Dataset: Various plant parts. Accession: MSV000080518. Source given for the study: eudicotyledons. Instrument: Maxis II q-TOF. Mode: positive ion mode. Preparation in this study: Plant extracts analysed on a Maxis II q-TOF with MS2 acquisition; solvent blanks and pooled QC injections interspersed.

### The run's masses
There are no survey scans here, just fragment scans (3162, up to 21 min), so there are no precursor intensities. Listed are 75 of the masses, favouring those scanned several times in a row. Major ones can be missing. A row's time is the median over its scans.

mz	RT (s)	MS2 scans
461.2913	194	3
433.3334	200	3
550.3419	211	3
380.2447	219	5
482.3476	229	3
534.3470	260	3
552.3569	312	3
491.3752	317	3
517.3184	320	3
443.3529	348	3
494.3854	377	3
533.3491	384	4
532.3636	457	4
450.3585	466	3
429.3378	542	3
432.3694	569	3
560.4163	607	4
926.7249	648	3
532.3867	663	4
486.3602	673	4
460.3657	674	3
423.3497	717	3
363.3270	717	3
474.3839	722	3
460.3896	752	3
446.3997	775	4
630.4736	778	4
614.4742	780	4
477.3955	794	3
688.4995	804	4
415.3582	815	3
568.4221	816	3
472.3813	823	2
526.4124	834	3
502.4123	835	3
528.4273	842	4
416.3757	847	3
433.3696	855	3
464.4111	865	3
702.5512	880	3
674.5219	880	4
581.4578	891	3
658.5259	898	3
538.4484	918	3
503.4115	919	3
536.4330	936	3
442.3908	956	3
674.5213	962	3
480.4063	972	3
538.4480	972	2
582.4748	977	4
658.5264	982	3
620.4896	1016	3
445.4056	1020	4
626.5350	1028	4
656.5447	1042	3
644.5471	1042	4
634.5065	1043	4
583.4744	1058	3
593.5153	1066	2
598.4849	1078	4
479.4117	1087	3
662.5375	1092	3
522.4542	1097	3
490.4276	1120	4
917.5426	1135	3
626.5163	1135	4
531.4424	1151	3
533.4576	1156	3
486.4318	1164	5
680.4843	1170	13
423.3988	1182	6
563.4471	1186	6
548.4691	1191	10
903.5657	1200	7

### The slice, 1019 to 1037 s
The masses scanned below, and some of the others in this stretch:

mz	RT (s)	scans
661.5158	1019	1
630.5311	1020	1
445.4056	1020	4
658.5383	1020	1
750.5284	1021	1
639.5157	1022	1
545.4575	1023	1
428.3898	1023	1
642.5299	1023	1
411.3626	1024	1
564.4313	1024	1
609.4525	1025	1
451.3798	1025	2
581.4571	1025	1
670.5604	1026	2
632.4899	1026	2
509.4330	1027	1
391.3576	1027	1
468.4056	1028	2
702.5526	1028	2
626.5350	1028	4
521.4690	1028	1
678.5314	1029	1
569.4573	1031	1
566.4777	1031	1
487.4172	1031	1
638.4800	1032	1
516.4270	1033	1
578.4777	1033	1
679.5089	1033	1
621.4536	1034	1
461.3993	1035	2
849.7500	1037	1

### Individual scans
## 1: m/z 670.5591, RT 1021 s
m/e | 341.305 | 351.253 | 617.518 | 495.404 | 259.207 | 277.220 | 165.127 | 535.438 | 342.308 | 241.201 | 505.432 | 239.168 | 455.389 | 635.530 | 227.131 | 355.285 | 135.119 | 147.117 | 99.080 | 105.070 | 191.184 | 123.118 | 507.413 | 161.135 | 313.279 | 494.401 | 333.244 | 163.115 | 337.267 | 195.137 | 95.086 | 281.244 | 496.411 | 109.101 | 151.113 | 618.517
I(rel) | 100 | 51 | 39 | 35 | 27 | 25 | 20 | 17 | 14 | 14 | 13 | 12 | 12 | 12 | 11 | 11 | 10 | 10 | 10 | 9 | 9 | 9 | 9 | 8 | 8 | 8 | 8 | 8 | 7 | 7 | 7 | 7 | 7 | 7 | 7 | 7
Low-mass fragments fit 151.113 C10H15O+, 105.070 C8H9+, 95.086 C7H11+.

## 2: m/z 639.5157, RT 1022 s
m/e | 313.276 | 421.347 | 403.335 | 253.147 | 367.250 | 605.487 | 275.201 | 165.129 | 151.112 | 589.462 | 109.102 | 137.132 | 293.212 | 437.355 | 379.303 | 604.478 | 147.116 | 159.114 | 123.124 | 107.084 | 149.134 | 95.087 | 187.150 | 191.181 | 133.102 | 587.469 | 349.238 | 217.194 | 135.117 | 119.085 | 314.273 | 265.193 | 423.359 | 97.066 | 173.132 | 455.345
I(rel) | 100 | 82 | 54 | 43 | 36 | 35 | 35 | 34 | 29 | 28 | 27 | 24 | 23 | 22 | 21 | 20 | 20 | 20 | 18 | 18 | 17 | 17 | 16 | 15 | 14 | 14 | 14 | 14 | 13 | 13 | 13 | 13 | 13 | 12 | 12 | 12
Precursor loses H2O + NH3 to 604.478. Low-mass fragments fit 165.129 C11H17O+, 109.102 C8H13+, 97.066 C6H9O+, 95.087 C7H11+.

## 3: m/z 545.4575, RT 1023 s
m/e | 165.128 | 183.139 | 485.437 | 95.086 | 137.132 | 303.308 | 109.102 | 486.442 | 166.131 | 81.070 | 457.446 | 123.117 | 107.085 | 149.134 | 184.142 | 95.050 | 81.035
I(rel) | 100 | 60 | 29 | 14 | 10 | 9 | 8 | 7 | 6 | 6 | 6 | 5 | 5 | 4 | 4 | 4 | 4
Ion formula probably C35H61O4+.
Fragment ions:
  81.035 = C5H5O+
  81.070 = C6H9+
  95.050 = C6H7O+
  95.086 = C7H11+
  107.085 = C8H11+
  109.102 = C8H13+
  137.132 = C10H17+
  165.128 = C11H17O+
  183.139 = C11H19O2+
  485.437 = C33H57O2+

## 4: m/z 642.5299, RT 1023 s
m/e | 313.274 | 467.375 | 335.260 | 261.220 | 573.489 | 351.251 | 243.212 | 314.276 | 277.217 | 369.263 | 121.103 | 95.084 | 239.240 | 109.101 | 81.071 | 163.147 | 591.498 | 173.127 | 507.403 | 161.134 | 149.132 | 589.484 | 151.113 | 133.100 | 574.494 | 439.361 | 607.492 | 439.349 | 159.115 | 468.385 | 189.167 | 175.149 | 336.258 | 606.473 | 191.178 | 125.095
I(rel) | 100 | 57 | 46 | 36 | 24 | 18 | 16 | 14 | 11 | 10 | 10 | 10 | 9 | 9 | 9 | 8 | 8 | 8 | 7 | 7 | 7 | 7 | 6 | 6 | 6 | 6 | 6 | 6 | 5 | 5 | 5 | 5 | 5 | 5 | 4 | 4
C37H72NO7+; most likely C37H68O7 as [M+NH4]+. No structure assigned. This scan alone may not settle the call.
Fragment ions:
  81.071 = C6H9+
  109.101 = C8H13+
  151.113 = C10H15O+
  243.212 = C18H27+
  277.217 = C18H29O2+
  313.274 = C19H37O3+
  335.260 = C21H35O3+
  369.263 = C21H37O5+
  467.375 = C28H51O5+
  589.484 = C37H65O5+
  607.492 = C37H67O6+

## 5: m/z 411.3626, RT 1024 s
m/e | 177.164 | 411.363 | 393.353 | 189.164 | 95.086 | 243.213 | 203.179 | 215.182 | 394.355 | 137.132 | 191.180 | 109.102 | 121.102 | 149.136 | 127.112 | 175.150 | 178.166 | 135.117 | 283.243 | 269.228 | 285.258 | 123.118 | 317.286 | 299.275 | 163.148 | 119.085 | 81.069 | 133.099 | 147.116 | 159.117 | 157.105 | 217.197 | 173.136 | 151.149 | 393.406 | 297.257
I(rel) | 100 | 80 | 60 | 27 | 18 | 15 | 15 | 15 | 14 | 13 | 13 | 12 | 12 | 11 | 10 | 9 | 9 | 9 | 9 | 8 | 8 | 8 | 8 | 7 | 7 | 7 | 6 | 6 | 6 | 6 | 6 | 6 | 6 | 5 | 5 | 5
C29H47O+; most likely C29H46O as [M+H]+. No structure assigned.
Candidates for C29H46O [M+H]+, with the chance of each:
  12% CC1(C)CCC2CCC3(C)C(=CCC4C5(C)CCC(=O)C(C)(C)C5CCC43C)C2C1
  88% other
Fragment ions:
  81.069 = C6H9+
  95.086 = C7H11+
  109.102 = C8H13+
  127.112 = C8H15O+
  137.132 = C10H17+
  151.149 = C11H19+
  177.164 = C13H21+
  189.164 = C14H21+
  191.180 = C14H23+
  217.197 = C16H25+
  243.213 = C18H27+
  269.228 = C20H29+
  283.243 = C21H31+
  285.258 = C21H33+
  297.257 = C22H33+
  299.275 = C22H35+
  317.286 = C22H37O+
  393.353 = C29H45+
  411.363 = precursor

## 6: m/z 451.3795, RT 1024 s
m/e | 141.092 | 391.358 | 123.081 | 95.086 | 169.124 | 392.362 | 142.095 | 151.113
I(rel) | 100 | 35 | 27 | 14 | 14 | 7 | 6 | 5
Ion formula probably C28H51O4+.
Fragment ions:
  95.086 = C7H11+
  123.081 = C8H11O+
  141.092 = C8H13O2+
  151.113 = C10H15O+
  169.124 = C10H17O2+
  391.358 = C26H47O2+

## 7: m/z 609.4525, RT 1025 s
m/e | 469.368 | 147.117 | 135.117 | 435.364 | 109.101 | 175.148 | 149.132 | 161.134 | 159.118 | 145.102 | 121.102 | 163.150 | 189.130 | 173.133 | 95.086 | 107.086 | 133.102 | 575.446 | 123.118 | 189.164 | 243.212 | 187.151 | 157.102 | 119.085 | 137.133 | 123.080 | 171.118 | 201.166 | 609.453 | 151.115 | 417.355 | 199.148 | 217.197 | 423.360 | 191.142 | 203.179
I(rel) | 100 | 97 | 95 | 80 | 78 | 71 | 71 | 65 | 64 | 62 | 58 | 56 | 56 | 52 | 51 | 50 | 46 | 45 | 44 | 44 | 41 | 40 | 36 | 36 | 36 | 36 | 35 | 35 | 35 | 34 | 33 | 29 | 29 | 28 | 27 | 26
Ion formula probably C39H61O5+.
Fragment ions:
  95.086 = C7H11+
  107.086 = C8H11+
  109.101 = C8H13+
  119.085 = C9H11+
  123.080 = C8H11O+
  137.133 = C10H17+
  145.102 = C11H13+
  157.102 = C12H13+
  171.118 = C13H15+
  173.133 = C13H17+
  189.164 = C14H21+
  199.148 = C15H19+
  203.179 = C15H23+
  243.212 = C18H27+
  417.355 = C31H45+
  435.364 = C31H47O+
  469.368 = C31H49O3+
  609.453 = precursor

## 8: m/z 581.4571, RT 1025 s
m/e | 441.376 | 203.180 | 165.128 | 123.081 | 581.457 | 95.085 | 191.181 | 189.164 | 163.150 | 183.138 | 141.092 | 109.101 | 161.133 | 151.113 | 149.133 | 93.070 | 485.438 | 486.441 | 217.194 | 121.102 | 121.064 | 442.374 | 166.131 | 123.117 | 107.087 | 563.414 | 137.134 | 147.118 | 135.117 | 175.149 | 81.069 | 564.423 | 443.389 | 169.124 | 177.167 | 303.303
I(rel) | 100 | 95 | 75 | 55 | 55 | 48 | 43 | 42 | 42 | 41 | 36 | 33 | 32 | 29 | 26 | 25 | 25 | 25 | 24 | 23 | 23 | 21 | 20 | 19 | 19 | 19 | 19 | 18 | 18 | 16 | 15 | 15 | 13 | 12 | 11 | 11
Ion formula probably C38H61O4+.
Fragment ions:
  81.069 = C6H9+
  93.070 = C7H9+
  95.085 = C7H11+
  107.087 = C8H11+
  109.101 = C8H13+
  123.081 = C8H11O+
  137.134 = C10H17+
  141.092 = C8H13O2+
  151.113 = C10H15O+
  165.128 = C11H17O+
  169.124 = C10H17O2+
  183.138 = C11H19O2+
  189.164 = C14H21+
  191.181 = C14H23+
  203.180 = C15H23+
  441.376 = C30H49O2+
  443.389 = C30H51O2+
  485.438 = C33H57O2+
  581.457 = precursor

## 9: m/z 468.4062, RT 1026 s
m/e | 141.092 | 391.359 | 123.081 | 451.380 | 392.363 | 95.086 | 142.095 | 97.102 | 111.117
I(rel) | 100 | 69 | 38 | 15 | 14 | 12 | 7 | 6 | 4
Composition C28H54NO4+; not identified further.
Fragment ions:
  95.086 = C7H11+
  97.102 = C7H13+
  111.117 = C8H15+
  123.081 = C8H11O+
  141.092 = C8H13O2+
  391.359 = C26H47O2+
  451.380 = C28H51O4+

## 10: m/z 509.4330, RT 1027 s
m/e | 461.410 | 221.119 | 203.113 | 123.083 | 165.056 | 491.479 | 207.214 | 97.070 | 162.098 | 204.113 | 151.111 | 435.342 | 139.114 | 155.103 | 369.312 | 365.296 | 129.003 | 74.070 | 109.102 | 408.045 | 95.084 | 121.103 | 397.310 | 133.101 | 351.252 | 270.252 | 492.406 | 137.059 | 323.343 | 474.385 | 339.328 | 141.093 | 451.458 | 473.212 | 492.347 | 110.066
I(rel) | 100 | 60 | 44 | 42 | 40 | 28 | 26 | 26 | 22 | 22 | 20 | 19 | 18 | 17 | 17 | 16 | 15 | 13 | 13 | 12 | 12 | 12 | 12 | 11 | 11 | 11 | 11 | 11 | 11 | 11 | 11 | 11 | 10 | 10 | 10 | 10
Composition C30H57N2O4+; not identified further. Another ion of the same compound would help confirm this.

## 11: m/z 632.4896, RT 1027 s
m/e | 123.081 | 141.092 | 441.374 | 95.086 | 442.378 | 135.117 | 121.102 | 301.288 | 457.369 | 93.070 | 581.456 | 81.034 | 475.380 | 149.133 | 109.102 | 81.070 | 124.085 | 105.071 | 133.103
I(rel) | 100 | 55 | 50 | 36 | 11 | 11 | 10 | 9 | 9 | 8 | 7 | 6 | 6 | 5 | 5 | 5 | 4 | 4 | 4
C38H66NO6+; most likely C38H62O6 as [M+NH4]+. No structure assigned.
Fragment ions:
  81.034 = C5H5O+
  81.070 = C6H9+
  93.070 = C7H9+
  95.086 = C7H11+
  105.071 = C8H9+
  109.102 = C8H13+
  123.081 = C8H11O+
  141.092 = C8H13O2+
  301.288 = C22H37+
  441.374 = C30H49O2+
  457.369 = C30H49O3+
  475.380 = C30H51O4+

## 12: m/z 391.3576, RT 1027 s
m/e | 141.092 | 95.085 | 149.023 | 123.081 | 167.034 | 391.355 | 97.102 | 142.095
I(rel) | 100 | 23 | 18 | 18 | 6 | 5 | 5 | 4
Ion formula probably C26H47O2+. Another ion of the same compound would help confirm this.
Fragment ions:
  95.085 = C7H11+
  97.102 = C7H13+
  123.081 = C8H11O+
  141.092 = C8H13O2+
  391.355 = precursor

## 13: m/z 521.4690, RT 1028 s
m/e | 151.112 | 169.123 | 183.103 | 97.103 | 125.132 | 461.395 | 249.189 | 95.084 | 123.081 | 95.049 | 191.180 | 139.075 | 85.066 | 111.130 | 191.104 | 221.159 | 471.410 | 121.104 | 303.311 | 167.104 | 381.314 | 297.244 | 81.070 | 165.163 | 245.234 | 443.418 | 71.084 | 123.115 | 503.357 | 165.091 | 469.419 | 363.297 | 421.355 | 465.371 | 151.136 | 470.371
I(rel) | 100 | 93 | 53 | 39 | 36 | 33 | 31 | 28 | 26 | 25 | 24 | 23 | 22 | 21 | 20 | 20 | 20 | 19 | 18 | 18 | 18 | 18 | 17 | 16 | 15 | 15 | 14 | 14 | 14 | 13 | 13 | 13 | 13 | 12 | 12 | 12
Low-mass fragments fit 125.132 C9H17+, 85.066 C5H9O+, 81.070 C6H9+. Ranked ion formulas (unconfirmed): C32H61N2O3+ 0.49.

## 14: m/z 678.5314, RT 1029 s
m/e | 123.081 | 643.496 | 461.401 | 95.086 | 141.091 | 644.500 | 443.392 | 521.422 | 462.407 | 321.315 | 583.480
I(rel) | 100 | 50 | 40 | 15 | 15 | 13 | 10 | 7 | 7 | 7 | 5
Ion formula probably C38H73NNaO7+. Another ion of the same compound would help confirm this.
Fragment ions:
  95.086 = C7H11+
  123.081 = C8H11O+
  141.091 = C8H13O2+

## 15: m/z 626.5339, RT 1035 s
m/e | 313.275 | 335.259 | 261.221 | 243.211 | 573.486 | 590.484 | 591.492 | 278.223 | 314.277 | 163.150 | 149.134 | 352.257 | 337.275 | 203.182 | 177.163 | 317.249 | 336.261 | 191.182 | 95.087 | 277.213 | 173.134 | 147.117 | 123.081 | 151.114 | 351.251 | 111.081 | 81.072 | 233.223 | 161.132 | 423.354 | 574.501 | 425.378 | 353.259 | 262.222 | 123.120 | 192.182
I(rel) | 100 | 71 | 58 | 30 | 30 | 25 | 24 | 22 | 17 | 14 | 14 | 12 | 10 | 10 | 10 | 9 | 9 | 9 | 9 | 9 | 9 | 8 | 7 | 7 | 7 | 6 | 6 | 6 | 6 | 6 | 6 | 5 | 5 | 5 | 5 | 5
Ion formula probably C37H72NO6+.
Fragment ions:
  95.087 = C7H11+
  111.081 = C7H11O+
  123.081 = C8H11O+
  243.211 = C18H27+
  261.221 = C18H29O+
  278.223 = C18H30O2+•
  313.275 = C19H37O3+
  317.249 = C21H33O2+
  335.259 = C21H35O3+
  337.275 = C21H37O3+
  573.486 = C37H65O4+

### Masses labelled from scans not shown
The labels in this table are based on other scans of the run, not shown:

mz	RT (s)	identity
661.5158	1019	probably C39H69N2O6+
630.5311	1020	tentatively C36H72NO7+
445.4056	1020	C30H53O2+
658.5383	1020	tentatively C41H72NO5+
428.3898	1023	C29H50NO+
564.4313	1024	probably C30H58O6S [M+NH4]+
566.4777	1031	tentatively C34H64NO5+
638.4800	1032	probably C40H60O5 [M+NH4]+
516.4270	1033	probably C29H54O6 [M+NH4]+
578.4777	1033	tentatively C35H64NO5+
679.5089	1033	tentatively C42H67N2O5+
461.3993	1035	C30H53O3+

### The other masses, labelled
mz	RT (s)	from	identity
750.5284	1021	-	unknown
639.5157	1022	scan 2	unknown
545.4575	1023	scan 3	tentatively C35H61O4+
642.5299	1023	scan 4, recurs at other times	probably C37H68O7 [M+NH4]+ (perhaps background, or a peak's tail)
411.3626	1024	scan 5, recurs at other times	probably C29H46O [M+H]+ (perhaps background, or a peak's tail)
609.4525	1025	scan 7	tentatively C39H61O5+
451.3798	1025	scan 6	tentatively C28H51O4+
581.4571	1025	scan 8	tentatively C38H61O4+
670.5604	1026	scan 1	unknown
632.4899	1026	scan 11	probably C38H62O6 [M+NH4]+
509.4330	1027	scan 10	probably C30H57N2O4+
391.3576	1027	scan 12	tentatively C26H47O2+
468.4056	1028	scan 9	C28H54NO4+
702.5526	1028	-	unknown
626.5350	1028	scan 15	tentatively C37H72NO6+
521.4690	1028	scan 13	unknown
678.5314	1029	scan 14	tentatively C38H73NNaO7+
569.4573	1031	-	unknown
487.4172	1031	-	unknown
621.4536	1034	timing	probably [M+H]+ of the molecule that gives 638.4800 (C40H60O5)
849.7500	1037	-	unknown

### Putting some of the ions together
- At 1032 s, 2 masses probably come from one molecule, C40H60O5: 638.4800 [M+NH4]+ and 621.4536 [M+H]+.